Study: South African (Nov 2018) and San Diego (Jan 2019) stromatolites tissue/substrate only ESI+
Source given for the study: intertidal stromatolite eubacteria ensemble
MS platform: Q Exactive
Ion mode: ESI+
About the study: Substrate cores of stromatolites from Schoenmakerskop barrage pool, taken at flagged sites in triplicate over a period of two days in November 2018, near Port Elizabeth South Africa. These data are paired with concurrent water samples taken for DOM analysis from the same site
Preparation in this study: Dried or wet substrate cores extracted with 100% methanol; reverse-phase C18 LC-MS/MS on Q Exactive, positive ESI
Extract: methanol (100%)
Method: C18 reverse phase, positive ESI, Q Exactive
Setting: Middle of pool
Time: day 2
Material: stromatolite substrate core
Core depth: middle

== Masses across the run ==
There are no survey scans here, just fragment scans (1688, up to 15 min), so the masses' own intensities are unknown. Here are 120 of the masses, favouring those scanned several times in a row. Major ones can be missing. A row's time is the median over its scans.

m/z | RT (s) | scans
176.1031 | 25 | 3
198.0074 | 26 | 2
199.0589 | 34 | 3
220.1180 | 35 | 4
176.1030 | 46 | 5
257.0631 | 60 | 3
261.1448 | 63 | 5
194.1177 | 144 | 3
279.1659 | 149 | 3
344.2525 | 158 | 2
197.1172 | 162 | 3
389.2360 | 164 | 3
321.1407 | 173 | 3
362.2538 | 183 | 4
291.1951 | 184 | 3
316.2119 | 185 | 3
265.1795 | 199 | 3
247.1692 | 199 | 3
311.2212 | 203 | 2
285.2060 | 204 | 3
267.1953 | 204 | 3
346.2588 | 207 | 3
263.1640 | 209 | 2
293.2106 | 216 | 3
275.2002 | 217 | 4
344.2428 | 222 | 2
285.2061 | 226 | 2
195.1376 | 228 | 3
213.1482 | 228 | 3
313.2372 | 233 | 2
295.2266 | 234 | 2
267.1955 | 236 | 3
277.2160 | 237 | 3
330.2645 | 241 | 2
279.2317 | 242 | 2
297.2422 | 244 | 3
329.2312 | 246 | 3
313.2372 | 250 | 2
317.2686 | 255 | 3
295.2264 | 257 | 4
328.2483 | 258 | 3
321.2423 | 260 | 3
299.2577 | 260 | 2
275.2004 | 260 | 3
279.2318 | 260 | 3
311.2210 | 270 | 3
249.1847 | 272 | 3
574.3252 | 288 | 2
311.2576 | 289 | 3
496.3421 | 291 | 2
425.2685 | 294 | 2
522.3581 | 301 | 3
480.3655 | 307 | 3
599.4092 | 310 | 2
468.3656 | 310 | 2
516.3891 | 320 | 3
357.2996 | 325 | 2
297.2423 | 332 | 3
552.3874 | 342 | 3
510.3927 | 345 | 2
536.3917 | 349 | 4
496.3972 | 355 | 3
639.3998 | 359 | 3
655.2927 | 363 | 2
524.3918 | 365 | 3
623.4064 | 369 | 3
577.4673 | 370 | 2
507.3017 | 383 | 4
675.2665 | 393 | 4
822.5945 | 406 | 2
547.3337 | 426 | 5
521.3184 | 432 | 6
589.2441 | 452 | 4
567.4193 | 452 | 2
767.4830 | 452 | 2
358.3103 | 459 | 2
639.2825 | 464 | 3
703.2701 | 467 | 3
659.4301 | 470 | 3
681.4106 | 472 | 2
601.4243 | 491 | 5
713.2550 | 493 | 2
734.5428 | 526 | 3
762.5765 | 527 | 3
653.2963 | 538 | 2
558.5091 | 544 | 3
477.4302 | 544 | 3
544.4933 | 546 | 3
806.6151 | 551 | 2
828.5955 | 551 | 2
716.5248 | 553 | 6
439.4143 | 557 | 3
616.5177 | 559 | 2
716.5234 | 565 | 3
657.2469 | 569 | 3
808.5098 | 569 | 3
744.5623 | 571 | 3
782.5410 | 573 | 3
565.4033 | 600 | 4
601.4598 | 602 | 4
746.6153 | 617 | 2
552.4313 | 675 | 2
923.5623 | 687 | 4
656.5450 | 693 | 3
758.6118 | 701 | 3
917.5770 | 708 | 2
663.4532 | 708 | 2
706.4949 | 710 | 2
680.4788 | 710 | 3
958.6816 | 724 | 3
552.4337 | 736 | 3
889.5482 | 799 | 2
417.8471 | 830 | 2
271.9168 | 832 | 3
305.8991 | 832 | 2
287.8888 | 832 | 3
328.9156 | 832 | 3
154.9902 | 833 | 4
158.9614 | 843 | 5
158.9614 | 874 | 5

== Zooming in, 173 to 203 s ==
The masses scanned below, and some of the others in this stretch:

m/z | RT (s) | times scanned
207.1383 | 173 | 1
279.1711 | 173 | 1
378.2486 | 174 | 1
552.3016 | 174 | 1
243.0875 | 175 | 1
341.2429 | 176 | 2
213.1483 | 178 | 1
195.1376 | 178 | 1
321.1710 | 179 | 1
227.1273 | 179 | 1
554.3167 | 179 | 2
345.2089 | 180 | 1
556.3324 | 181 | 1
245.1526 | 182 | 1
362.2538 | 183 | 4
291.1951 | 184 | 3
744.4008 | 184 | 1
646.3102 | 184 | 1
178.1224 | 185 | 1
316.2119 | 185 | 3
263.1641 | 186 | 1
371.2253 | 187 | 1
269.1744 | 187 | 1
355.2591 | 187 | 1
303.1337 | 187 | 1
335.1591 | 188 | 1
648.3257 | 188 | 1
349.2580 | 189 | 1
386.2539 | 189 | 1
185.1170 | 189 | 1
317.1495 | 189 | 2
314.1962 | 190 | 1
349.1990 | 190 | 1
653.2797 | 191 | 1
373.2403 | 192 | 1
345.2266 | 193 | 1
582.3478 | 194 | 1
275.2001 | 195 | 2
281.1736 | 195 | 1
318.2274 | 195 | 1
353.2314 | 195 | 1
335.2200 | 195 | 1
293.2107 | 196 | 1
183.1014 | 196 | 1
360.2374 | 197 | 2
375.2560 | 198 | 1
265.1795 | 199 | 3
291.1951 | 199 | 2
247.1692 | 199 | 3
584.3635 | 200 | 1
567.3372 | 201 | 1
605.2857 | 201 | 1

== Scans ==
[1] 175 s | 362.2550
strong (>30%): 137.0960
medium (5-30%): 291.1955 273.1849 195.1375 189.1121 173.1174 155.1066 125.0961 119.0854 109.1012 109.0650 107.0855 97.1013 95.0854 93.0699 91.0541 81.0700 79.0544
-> [M+NH4]+ of C18H32O6; a weak lead is delta14-9-PhytoF, CCC(O)C=CC(O)C1CC(O)C(CCCCCCCC(=O)O)O1 or something close to it. Estimated probability 0.56. Class: Fatty Acyls.
Peak formulas, by exact mass: 79.0544 = C6H7+ | 81.0700 = C6H9+ | 91.0541 = C7H7+ | 93.0699 = C7H9+ | 95.0854 = C7H11+ | 97.1013 = C7H13+ | 107.0855 = C8H11+ | 109.0650 = C7H9O+ | 109.1012 = C8H13+ | 119.0854 = C9H11+ | 125.0961 = C8H13O+ | 137.0960 = C9H13O+ | 155.1066 = C9H15O2+ | 173.1174 = C9H17O3+ | 189.1121 = C9H17O4+ | 195.1375 = C12H19O2+ | 273.1849 = C18H25O2+ | 291.1955 = C18H27O3+
Chance of each structure for C18H32O6 [M+NH4]+: delta14-9-PhytoF, CCC(O)C=CC(O)C1CC(O)C(CCCCCCCC(=O)O)O1: 7% | delta14-10-PhytoF, CCC(O)C=CC1OC(C(O)CCCCCCCC(=O)O)CC1O: 5% | FA 18:2+4O, CCC(O)C1CC(O)C(C=CC(O)CCCCCCCC(=O)O)O1: 4% | delta10-13-PhytoF, CCC1OC(C(O)C=CC(O)CCCCCCCC(=O)O)CC1O: 3% | none of these: 81%

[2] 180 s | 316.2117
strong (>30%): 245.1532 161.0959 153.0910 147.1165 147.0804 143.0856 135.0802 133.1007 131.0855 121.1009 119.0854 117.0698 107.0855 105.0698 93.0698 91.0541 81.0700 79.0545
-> C16H30NO5+; most likely C16H26O5 as [M+NH4]+. No structure assigned. Estimated probability 0.98.
Peak formulas, by exact mass: 79.0545 = C6H7+ | 81.0700 = C6H9+ | 91.0541 = C7H7+ | 93.0698 = C7H9+ | 105.0698 = C8H9+ | 107.0855 = C8H11+ | 117.0698 = C9H9+ | 119.0854 = C9H11+ | 131.0855 = C10H11+ | 133.1007 = C10H13+ | 135.0802 = C9H11O+ | 143.0856 = C11H11+ | 147.0804 = C10H11O+ | 147.1165 = C11H15+ | 153.0910 = C9H13O2+ | 161.0959 = C11H13O+ | 245.1532 = C16H21O2+

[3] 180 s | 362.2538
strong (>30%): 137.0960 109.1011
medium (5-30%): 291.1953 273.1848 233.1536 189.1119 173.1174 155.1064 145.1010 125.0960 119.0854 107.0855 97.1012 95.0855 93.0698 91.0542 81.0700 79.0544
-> [M+NH4]+ of C18H32O6; a weak lead is delta14-9-PhytoF, CCC(O)C=CC(O)C1CC(O)C(CCCCCCCC(=O)O)O1 or something close to it. Estimated probability 0.56. Class: Fatty Acyls.
Peak formulas, by exact mass: 79.0544 = C6H7+ | 81.0700 = C6H9+ | 91.0542 = C7H7+ | 93.0698 = C7H9+ | 95.0855 = C7H11+ | 97.1012 = C7H13+ | 107.0855 = C8H11+ | 109.1011 = C8H13+ | 119.0854 = C9H11+ | 125.0960 = C8H13O+ | 137.0960 = C9H13O+ | 145.1010 = C11H13+ | 155.1064 = C9H15O2+ | 173.1174 = C9H17O3+ | 189.1119 = C9H17O4+ | 233.1536 = C15H21O2+ | 273.1848 = C18H25O2+ | 291.1953 = C18H27O3+
Chance of each structure for C18H32O6 [M+NH4]+: delta14-9-PhytoF, CCC(O)C=CC(O)C1CC(O)C(CCCCCCCC(=O)O)O1: 7% | delta14-10-PhytoF, CCC(O)C=CC1OC(C(O)CCCCCCCC(=O)O)CC1O: 5% | FA 18:2+4O, CCC(O)C1CC(O)C(C=CC(O)CCCCCCCC(=O)O)O1: 4% | delta10-13-PhytoF, CCC1OC(C(O)C=CC(O)CCCCCCCC(=O)O)CC1O: 3% | none of these: 81%

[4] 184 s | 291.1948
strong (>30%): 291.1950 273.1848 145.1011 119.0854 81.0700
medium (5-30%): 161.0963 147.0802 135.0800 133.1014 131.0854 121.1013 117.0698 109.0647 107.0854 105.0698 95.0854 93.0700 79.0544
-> The ion is C18H27O3+. Estimated probability 1.00.
Peak formulas, by exact mass: 79.0544 = C6H7+ | 81.0700 = C6H9+ | 93.0700 = C7H9+ | 95.0854 = C7H11+ | 105.0698 = C8H9+ | 107.0854 = C8H11+ | 109.0647 = C7H9O+ | 117.0698 = C9H9+ | 119.0854 = C9H11+ | 131.0854 = C10H11+ | 133.1014 = C10H13+ | 135.0800 = C9H11O+ | 145.1011 = C11H13+ | 147.0802 = C10H11O+ | 161.0963 = C11H13O+ | 273.1848 = C18H25O2+ | 291.1950 = precursor

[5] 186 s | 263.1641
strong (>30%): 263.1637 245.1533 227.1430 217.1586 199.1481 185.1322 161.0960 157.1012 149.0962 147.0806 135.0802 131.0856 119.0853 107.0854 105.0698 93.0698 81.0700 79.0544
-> Comes out with scan 2, and the two masses fit one molecule, C16H26O5, as [M+NH4]+ there and [M+H-2H2O]+ here. So this ion is probably C16H23O3+.
Peak formulas, by exact mass: 79.0544 = C6H7+ | 81.0700 = C6H9+ | 93.0698 = C7H9+ | 105.0698 = C8H9+ | 107.0854 = C8H11+ | 119.0853 = C9H11+ | 131.0856 = C10H11+ | 135.0802 = C9H11O+ | 147.0806 = C10H11O+ | 149.0962 = C10H13O+ | 157.1012 = C12H13+ | 161.0960 = C11H13O+ | 185.1322 = C14H17+ | 199.1481 = C15H19+ | 217.1586 = C15H21O+ | 227.1430 = C16H19O+ | 245.1533 = C16H21O2+ | 263.1637 = precursor

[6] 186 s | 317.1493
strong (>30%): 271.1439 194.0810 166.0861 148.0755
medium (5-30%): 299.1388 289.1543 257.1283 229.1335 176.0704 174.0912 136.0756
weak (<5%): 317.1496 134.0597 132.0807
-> The ion is C17H21N2O4+. Estimated probability 0.99.
Peak formulas, by exact mass: 132.0807 = C9H10N+ | 134.0597 = C8H8NO+ | 136.0756 = C8H10NO+ | 148.0755 = C9H10NO+ | 166.0861 = C9H12NO2+ | 174.0912 = C11H12NO+ | 176.0704 = C10H10NO2+ | 194.0810 = C10H12NO3+ | 229.1335 = C14H17N2O+ | 257.1283 = C15H17N2O2+ | 271.1439 = C16H19N2O2+ | 289.1543 = C16H21N2O3+ | 299.1388 = C17H19N2O3+ | 317.1496 = precursor

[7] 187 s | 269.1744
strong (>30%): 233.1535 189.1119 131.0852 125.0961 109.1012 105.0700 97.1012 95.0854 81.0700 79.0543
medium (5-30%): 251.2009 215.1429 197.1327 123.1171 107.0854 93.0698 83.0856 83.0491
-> The ion is C15H25O4+. Estimated probability 1.00.
Peak formulas, by exact mass: 79.0543 = C6H7+ | 81.0700 = C6H9+ | 83.0491 = C5H7O+ | 83.0856 = C6H11+ | 93.0698 = C7H9+ | 95.0854 = C7H11+ | 97.1012 = C7H13+ | 105.0700 = C8H9+ | 107.0854 = C8H11+ | 109.1012 = C8H13+ | 123.1171 = C9H15+ | 125.0961 = C8H13O+ | 131.0852 = C10H11+ | 189.1119 = C9H17O4+ | 197.1327 = C15H17+ | 215.1429 = C15H19O+ | 233.1535 = C15H21O2+
Chance of each structure for C15H24O4 [M+H]+: C#CCCCCOC(=O)CCCCCCCC(=O)O (in silico): 10% | none of these: 90%

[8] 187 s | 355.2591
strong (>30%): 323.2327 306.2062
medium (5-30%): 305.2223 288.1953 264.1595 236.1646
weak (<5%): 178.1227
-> The ion is C19H35N2O4+. Estimated probability 0.92.
Peak formulas, by exact mass: 178.1227 = C11H16NO+ | 236.1646 = C14H22NO2+ | 288.1953 = C18H26NO2+ | 305.2223 = C18H29N2O2+ | 306.2062 = C18H28NO3+ | 323.2327 = C18H31N2O3+

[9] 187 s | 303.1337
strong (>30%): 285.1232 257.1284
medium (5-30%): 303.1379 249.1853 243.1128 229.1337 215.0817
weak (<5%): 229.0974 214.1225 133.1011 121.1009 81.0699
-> The ion is C16H19N2O4+. Estimated probability 1.00.
Peak formulas, by exact mass: 81.0699 = C6H9+ | 133.1011 = C10H13+ | 214.1225 = C14H16NO+ | 215.0817 = C12H11N2O2+ | 229.0974 = C13H13N2O2+ | 229.1337 = C14H17N2O+ | 243.1128 = C14H15N2O2+ | 257.1284 = C15H17N2O2+ | 285.1232 = C16H17N2O3+

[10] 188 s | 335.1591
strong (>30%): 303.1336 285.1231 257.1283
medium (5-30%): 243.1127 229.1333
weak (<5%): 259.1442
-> C17H23N2O5+; most likely C17H22N2O5 as [M+H]+. No structure assigned. Estimated probability 0.93.
Peak formulas, by exact mass: 229.1333 = C14H17N2O+ | 243.1127 = C14H15N2O2+ | 257.1283 = C15H17N2O2+ | 259.1442 = C15H19N2O2+ | 285.1231 = C16H17N2O3+ | 303.1336 = C16H19N2O4+

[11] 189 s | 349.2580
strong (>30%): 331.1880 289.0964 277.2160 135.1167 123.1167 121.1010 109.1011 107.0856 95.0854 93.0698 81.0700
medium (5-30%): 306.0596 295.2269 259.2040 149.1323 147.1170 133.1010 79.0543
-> C18H37O6+; most likely C18H36O6 as [M+H]+. No structure assigned. Estimated probability 0.94. Class: Fatty Acyls.
Peak formulas, by exact mass: 79.0543 = C6H7+ | 81.0700 = C6H9+ | 93.0698 = C7H9+ | 95.0854 = C7H11+ | 107.0856 = C8H11+ | 109.1011 = C8H13+ | 123.1167 = C9H15+ | 133.1010 = C10H13+ | 135.1167 = C10H15+ | 147.1170 = C11H15+ | 149.1323 = C11H17+ | 277.2160 = C18H29O2+ | 295.2269 = C18H31O3+
Chance of each structure for C18H36O6 [M+H]+: 9,10,12,13-Tetrahydroxyoctadecanoic acid, CCCCCC(O)C(O)CC(O)C(O)CCCCCCCC(=O)O: 19% | O=C(O)CCCCCCCC(O)CCC(O)C(O)CCCCCO (in silico): 5% | none of these: 76%

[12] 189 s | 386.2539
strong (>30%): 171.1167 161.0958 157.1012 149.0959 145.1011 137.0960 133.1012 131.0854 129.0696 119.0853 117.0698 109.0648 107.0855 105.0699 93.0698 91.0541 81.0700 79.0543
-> C20H36NO6+; most likely C20H32O6 as [M+NH4]+. No structure assigned. Estimated probability 0.99.
Peak formulas, by exact mass: 79.0543 = C6H7+ | 81.0700 = C6H9+ | 91.0541 = C7H7+ | 93.0698 = C7H9+ | 105.0699 = C8H9+ | 107.0855 = C8H11+ | 109.0648 = C7H9O+ | 117.0698 = C9H9+ | 119.0853 = C9H11+ | 129.0696 = C10H9+ | 131.0854 = C10H11+ | 133.1012 = C10H13+ | 137.0960 = C9H13O+ | 145.1011 = C11H13+ | 149.0959 = C10H13O+ | 157.1012 = C12H13+ | 161.0958 = C11H13O+ | 171.1167 = C13H15+

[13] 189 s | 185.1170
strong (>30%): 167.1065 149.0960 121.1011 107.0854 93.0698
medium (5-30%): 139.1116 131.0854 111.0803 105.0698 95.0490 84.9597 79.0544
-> C10H17O3+; most likely C10H16O3 as [M+H]+. No structure assigned. Estimated probability 0.92.
Peak formulas, by exact mass: 79.0544 = C6H7+ | 93.0698 = C7H9+ | 95.0490 = C6H7O+ | 105.0698 = C8H9+ | 107.0854 = C8H11+ | 111.0803 = C7H11O+ | 131.0854 = C10H11+ | 139.1116 = C9H15O+ | 149.0960 = C10H13O+ | 167.1065 = C10H15O2+
Chance of each structure for C10H16O3 [M+H]+: 3-isopropenyl-6-oxoheptanoic acid, C=C(C)C(CCC(C)=O)CC(=O)O: 15% | CC(=O)CCCCC1CCC(=O)O1 (in silico): 8% | none of these: 77%

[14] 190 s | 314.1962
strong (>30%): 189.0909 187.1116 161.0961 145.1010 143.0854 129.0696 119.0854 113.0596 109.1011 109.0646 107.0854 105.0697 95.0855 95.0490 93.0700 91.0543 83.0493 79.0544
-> C16H28NO5+; most likely C16H24O5 as [M+NH4]+. No structure assigned. Estimated probability 0.95.
Peak formulas, by exact mass: 79.0544 = C6H7+ | 83.0493 = C5H7O+ | 91.0543 = C7H7+ | 93.0700 = C7H9+ | 95.0490 = C6H7O+ | 95.0855 = C7H11+ | 105.0697 = C8H9+ | 107.0854 = C8H11+ | 109.0646 = C7H9O+ | 109.1011 = C8H13+ | 113.0596 = C6H9O2+ | 119.0854 = C9H11+ | 129.0696 = C10H9+ | 143.0854 = C11H11+ | 145.1010 = C11H13+ | 161.0961 = C11H13O+ | 187.1116 = C13H15O+

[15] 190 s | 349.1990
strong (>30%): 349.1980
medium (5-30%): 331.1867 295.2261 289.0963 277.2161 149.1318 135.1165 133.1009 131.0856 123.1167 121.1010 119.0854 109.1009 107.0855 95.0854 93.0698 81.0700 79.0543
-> Tentative formulas, best first: C18H30NaO5+ 0.24. Small ions: 149.1318 C11H17+, 135.1165 C10H15+, 133.1009 C10H13+, 131.0856 C10H11+, 123.1167 C9H15+, 119.0854 C9H11+, 109.1009 C8H13+, 107.0855 C8H11+, 95.0854 C7H11+, 93.0698 C7H9+, 81.0700 C6H9+, 79.0543 C6H7+.

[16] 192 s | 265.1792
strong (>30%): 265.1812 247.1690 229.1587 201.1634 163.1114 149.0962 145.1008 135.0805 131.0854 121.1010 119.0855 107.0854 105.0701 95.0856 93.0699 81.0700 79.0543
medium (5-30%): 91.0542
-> The ion is C16H25O3+. Estimated probability 1.00.
Peak formulas, by exact mass: 79.0543 = C6H7+ | 81.0700 = C6H9+ | 91.0542 = C7H7+ | 93.0699 = C7H9+ | 95.0856 = C7H11+ | 105.0701 = C8H9+ | 107.0854 = C8H11+ | 119.0855 = C9H11+ | 131.0854 = C10H11+ | 135.0805 = C9H11O+ | 145.1008 = C11H13+ | 149.0962 = C10H13O+ | 163.1114 = C11H15O+ | 201.1634 = C15H21+ | 229.1587 = C16H21O+ | 247.1690 = C16H23O2+ | 265.1812 = precursor

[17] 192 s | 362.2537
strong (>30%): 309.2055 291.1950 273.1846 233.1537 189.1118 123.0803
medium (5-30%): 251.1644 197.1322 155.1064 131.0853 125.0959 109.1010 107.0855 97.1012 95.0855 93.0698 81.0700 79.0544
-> C18H36NO6+; most likely C18H32O6 as [M+NH4]+. No structure assigned. Estimated probability 0.99.
Peak formulas, by exact mass: 79.0544 = C6H7+ | 81.0700 = C6H9+ | 93.0698 = C7H9+ | 95.0855 = C7H11+ | 97.1012 = C7H13+ | 107.0855 = C8H11+ | 109.1010 = C8H13+ | 123.0803 = C8H11O+ | 125.0959 = C8H13O+ | 131.0853 = C10H11+ | 155.1064 = C9H15O2+ | 189.1118 = C9H17O4+ | 197.1322 = C15H17+ | 233.1537 = C15H21O2+ | 251.1644 = C15H23O3+ | 273.1846 = C18H25O2+ | 291.1950 = C18H27O3+ | 309.2055 = C18H29O4+
Chance of each structure for C18H32O6 [M+NH4]+: FA 18:2+4O, CCC(O)C1CC(O)C(C=CC(O)CCCCCCCC(=O)O)O1: 6% | delta14-10-PhytoF, CCC(O)C=CC1OC(C(O)CCCCCCCC(=O)O)CC1O: 5% | delta14-9-PhytoF, CCC(O)C=CC(O)C1CC(O)C(CCCCCCCC(=O)O)O1: 4% | delta10-13-PhytoF, CCC1OC(C(O)C=CC(O)CCCCCCCC(=O)O)CC1O: 3% | none of these: 82%

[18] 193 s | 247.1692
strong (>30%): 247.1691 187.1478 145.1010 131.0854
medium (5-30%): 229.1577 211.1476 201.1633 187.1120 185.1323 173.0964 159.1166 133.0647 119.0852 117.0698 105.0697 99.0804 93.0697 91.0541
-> The ion is C16H23O2+. Estimated probability 1.00.
Peak formulas, by exact mass: 91.0541 = C7H7+ | 93.0697 = C7H9+ | 99.0804 = C6H11O+ | 105.0697 = C8H9+ | 117.0698 = C9H9+ | 119.0852 = C9H11+ | 131.0854 = C10H11+ | 133.0647 = C9H9O+ | 145.1010 = C11H13+ | 159.1166 = C12H15+ | 173.0964 = C12H13O+ | 185.1323 = C14H17+ | 187.1120 = C13H15O+ | 187.1478 = C14H19+ | 201.1633 = C15H21+ | 211.1476 = C16H19+ | 229.1577 = C16H21O+ | 247.1691 = precursor

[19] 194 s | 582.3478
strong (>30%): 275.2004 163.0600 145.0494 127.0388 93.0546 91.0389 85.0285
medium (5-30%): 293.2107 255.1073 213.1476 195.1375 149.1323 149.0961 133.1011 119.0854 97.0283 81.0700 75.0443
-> C27H52NO12+; most likely C27H48O12 as [M+NH4]+. No structure assigned. Estimated probability 0.94.
Peak formulas, by exact mass: 75.0443 = C3H7O2+ | 81.0700 = C6H9+ | 85.0285 = C4H5O2+ | 91.0389 = C3H7O3+ | 93.0546 = C3H9O3+ | 97.0283 = C5H5O2+ | 119.0854 = C9H11+ | 127.0388 = C6H7O3+ | 133.1011 = C10H13+ | 145.0494 = C6H9O4+ | 149.0961 = C10H13O+ | 149.1323 = C11H17+ | 163.0600 = C6H11O5+ | 195.1375 = C12H19O2+ | 213.1476 = C12H21O3+ | 255.1073 = C9H19O8+ | 275.2004 = C18H27O2+ | 293.2107 = C18H29O3+

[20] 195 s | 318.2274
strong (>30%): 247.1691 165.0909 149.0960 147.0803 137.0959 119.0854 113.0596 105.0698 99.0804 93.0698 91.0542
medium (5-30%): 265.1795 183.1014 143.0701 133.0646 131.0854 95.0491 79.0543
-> C16H32NO5+; most likely C16H28O5 as [M+NH4]+. No structure assigned. Estimated probability 0.99.
Peak formulas, by exact mass: 79.0543 = C6H7+ | 91.0542 = C7H7+ | 93.0698 = C7H9+ | 95.0491 = C6H7O+ | 99.0804 = C6H11O+ | 105.0698 = C8H9+ | 113.0596 = C6H9O2+ | 119.0854 = C9H11+ | 131.0854 = C10H11+ | 133.0646 = C9H9O+ | 137.0959 = C9H13O+ | 143.0701 = C7H11O3+ | 147.0803 = C10H11O+ | 149.0960 = C10H13O+ | 165.0909 = C10H13O2+ | 247.1691 = C16H23O2+ | 265.1795 = C16H25O3+

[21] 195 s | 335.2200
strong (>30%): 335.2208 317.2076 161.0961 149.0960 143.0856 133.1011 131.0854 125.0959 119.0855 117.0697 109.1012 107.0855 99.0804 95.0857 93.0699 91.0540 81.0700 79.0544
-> Tentative composition C20H31O4+. This ion alone may not settle the call. Estimated probability 0.86.
Peak formulas, by exact mass: 79.0544 = C6H7+ | 81.0700 = C6H9+ | 91.0540 = C7H7+ | 93.0699 = C7H9+ | 95.0857 = C7H11+ | 99.0804 = C6H11O+ | 107.0855 = C8H11+ | 109.1012 = C8H13+ | 117.0697 = C9H9+ | 119.0855 = C9H11+ | 125.0959 = C8H13O+ | 131.0854 = C10H11+ | 133.1011 = C10H13+ | 143.0856 = C11H11+ | 149.0960 = C10H13O+ | 161.0961 = C11H13O+ | 335.2208 = precursor

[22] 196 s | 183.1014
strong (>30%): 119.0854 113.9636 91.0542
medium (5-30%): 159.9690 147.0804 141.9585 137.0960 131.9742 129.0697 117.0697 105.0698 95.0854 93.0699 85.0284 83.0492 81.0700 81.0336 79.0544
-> C10H15O3+; most likely C10H14O3 as [M+H]+. No structure assigned. Estimated probability 0.81.
Peak formulas, by exact mass: 79.0544 = C6H7+ | 81.0336 = C5H5O+ | 81.0700 = C6H9+ | 83.0492 = C5H7O+ | 85.0284 = C4H5O2+ | 91.0542 = C7H7+ | 93.0699 = C7H9+ | 95.0854 = C7H11+ | 105.0698 = C8H9+ | 117.0697 = C9H9+ | 119.0854 = C9H11+ | 129.0697 = C10H9+ | 137.0960 = C9H13O+ | 147.0804 = C10H11O+

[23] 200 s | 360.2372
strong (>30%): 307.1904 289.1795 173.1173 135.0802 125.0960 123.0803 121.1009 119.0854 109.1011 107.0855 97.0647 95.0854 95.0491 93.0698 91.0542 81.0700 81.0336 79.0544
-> C18H34NO6+; most likely C18H30O6 as [M+NH4]+. No structure assigned. Estimated probability 0.99.
Peak formulas, by exact mass: 79.0544 = C6H7+ | 81.0336 = C5H5O+ | 81.0700 = C6H9+ | 91.0542 = C7H7+ | 93.0698 = C7H9+ | 95.0491 = C6H7O+ | 95.0854 = C7H11+ | 97.0647 = C6H9O+ | 107.0855 = C8H11+ | 109.1011 = C8H13+ | 119.0854 = C9H11+ | 123.0803 = C8H11O+ | 125.0960 = C8H13O+ | 135.0802 = C9H11O+ | 173.1173 = C9H17O3+ | 289.1795 = C18H25O3+ | 307.1904 = C18H27O4+

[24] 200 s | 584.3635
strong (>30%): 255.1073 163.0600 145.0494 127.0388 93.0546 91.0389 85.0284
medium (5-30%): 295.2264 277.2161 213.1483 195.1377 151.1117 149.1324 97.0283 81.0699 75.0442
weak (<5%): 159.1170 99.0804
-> C27H54NO12+; most likely C27H50O12 as [M+NH4]+. No structure assigned. Estimated probability 0.98.
Peak formulas, by exact mass: 75.0442 = C3H7O2+ | 81.0699 = C6H9+ | 85.0284 = C4H5O2+ | 91.0389 = C3H7O3+ | 93.0546 = C3H9O3+ | 97.0283 = C5H5O2+ | 99.0804 = C6H11O+ | 127.0388 = C6H7O3+ | 145.0494 = C6H9O4+ | 149.1324 = C11H17+ | 151.1117 = C10H15O+ | 159.1170 = C12H15+ | 163.0600 = C6H11O5+ | 195.1377 = C12H19O2+ | 213.1483 = C12H21O3+ | 255.1073 = C9H19O8+ | 277.2161 = C18H29O2+ | 295.2264 = C18H31O3+

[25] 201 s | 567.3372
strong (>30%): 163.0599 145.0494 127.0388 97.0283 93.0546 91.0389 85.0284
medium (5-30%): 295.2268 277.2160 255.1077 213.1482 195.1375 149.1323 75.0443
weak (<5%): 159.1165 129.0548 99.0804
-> Comes out with scan 24, and the two masses fit one molecule, C27H50O12, as [M+NH4]+ there and [M+H]+ here. So this ion is probably C27H51O12+.
Peak formulas, by exact mass: 75.0443 = C3H7O2+ | 85.0284 = C4H5O2+ | 91.0389 = C3H7O3+ | 93.0546 = C3H9O3+ | 97.0283 = C5H5O2+ | 99.0804 = C6H11O+ | 127.0388 = C6H7O3+ | 129.0548 = C6H9O3+ | 145.0494 = C6H9O4+ | 149.1323 = C11H17+ | 159.1165 = C12H15+ | 163.0599 = C6H11O5+ | 195.1375 = C12H19O2+ | 213.1482 = C12H21O3+ | 255.1077 = C9H19O8+ | 277.2160 = C18H29O2+ | 295.2268 = C18H31O3+

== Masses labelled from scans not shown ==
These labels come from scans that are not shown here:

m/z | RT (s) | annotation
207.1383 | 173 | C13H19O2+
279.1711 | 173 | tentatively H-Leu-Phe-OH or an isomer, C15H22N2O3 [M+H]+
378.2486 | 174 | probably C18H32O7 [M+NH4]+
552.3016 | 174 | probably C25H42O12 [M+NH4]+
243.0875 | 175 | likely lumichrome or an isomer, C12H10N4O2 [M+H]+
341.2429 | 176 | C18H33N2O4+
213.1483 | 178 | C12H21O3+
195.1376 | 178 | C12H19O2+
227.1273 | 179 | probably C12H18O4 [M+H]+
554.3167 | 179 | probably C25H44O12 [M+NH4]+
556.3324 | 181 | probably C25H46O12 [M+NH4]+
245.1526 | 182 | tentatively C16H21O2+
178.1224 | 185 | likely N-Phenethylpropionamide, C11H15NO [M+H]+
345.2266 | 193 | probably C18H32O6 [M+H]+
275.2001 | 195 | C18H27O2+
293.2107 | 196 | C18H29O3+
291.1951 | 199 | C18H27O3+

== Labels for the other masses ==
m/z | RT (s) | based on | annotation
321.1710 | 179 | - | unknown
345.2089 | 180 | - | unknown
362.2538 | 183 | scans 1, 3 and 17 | tentatively delta14-9-PhytoF or an isomer, C18H32O6 [M+NH4]+
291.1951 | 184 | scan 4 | C18H27O3+
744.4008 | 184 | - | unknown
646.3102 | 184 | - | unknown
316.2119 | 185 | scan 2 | probably C16H26O5 [M+NH4]+
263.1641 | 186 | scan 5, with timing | probably [M+H-2H2O]+ of the molecule that gives 316.2119 (C16H26O5)
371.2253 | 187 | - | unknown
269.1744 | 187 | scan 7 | C15H25O4+
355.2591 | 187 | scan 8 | C19H35N2O4+
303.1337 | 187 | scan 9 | C16H19N2O4+
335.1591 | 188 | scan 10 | probably C17H22N2O5 [M+H]+
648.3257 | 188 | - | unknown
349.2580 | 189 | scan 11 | probably C18H36O6 [M+H]+
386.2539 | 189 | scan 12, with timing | probably [2M+NH4]+ of the molecule that gives 185.1170 (C10H16O3)
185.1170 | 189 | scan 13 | probably C10H16O3 [M+H]+
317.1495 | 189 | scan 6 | C17H21N2O4+
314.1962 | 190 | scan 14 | probably C16H24O5 [M+NH4]+
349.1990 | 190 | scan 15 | unknown
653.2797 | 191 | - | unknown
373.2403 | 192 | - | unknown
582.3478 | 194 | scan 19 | probably C27H48O12 [M+NH4]+
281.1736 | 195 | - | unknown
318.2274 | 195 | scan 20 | probably C16H28O5 [M+NH4]+
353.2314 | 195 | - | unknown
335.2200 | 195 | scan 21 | tentatively C20H31O4+
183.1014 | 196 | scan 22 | probably C10H14O3 [M+H]+
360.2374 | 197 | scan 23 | probably C18H30O6 [M+NH4]+
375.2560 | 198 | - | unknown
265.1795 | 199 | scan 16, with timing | probably [M+H-2H2O]+ of the molecule that gives 318.2274 (C16H28O5)
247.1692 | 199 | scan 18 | C16H23O2+
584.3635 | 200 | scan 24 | probably C27H50O12 [M+NH4]+
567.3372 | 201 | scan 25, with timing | probably [M+H]+ of the molecule that gives 584.3635 (C27H50O12)
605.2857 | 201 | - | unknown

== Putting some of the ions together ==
- At 185 s, 2 masses probably come from one molecule, C16H26O5: 316.2119 [M+NH4]+ and 263.1641 [M+H-2H2O]+.
- At 189 s, 2 masses probably come from one molecule, C10H16O3: 185.1170 [M+H]+ and 386.2539 [2M+NH4]+.
- At 195 s, 2 masses probably come from one molecule, C16H28O5: 318.2274 [M+NH4]+ and 265.1795 [M+H-2H2O]+.
- At 200 s, 2 masses probably come from one molecule, C27H50O12: 584.3635 [M+NH4]+ and 567.3372 [M+H]+.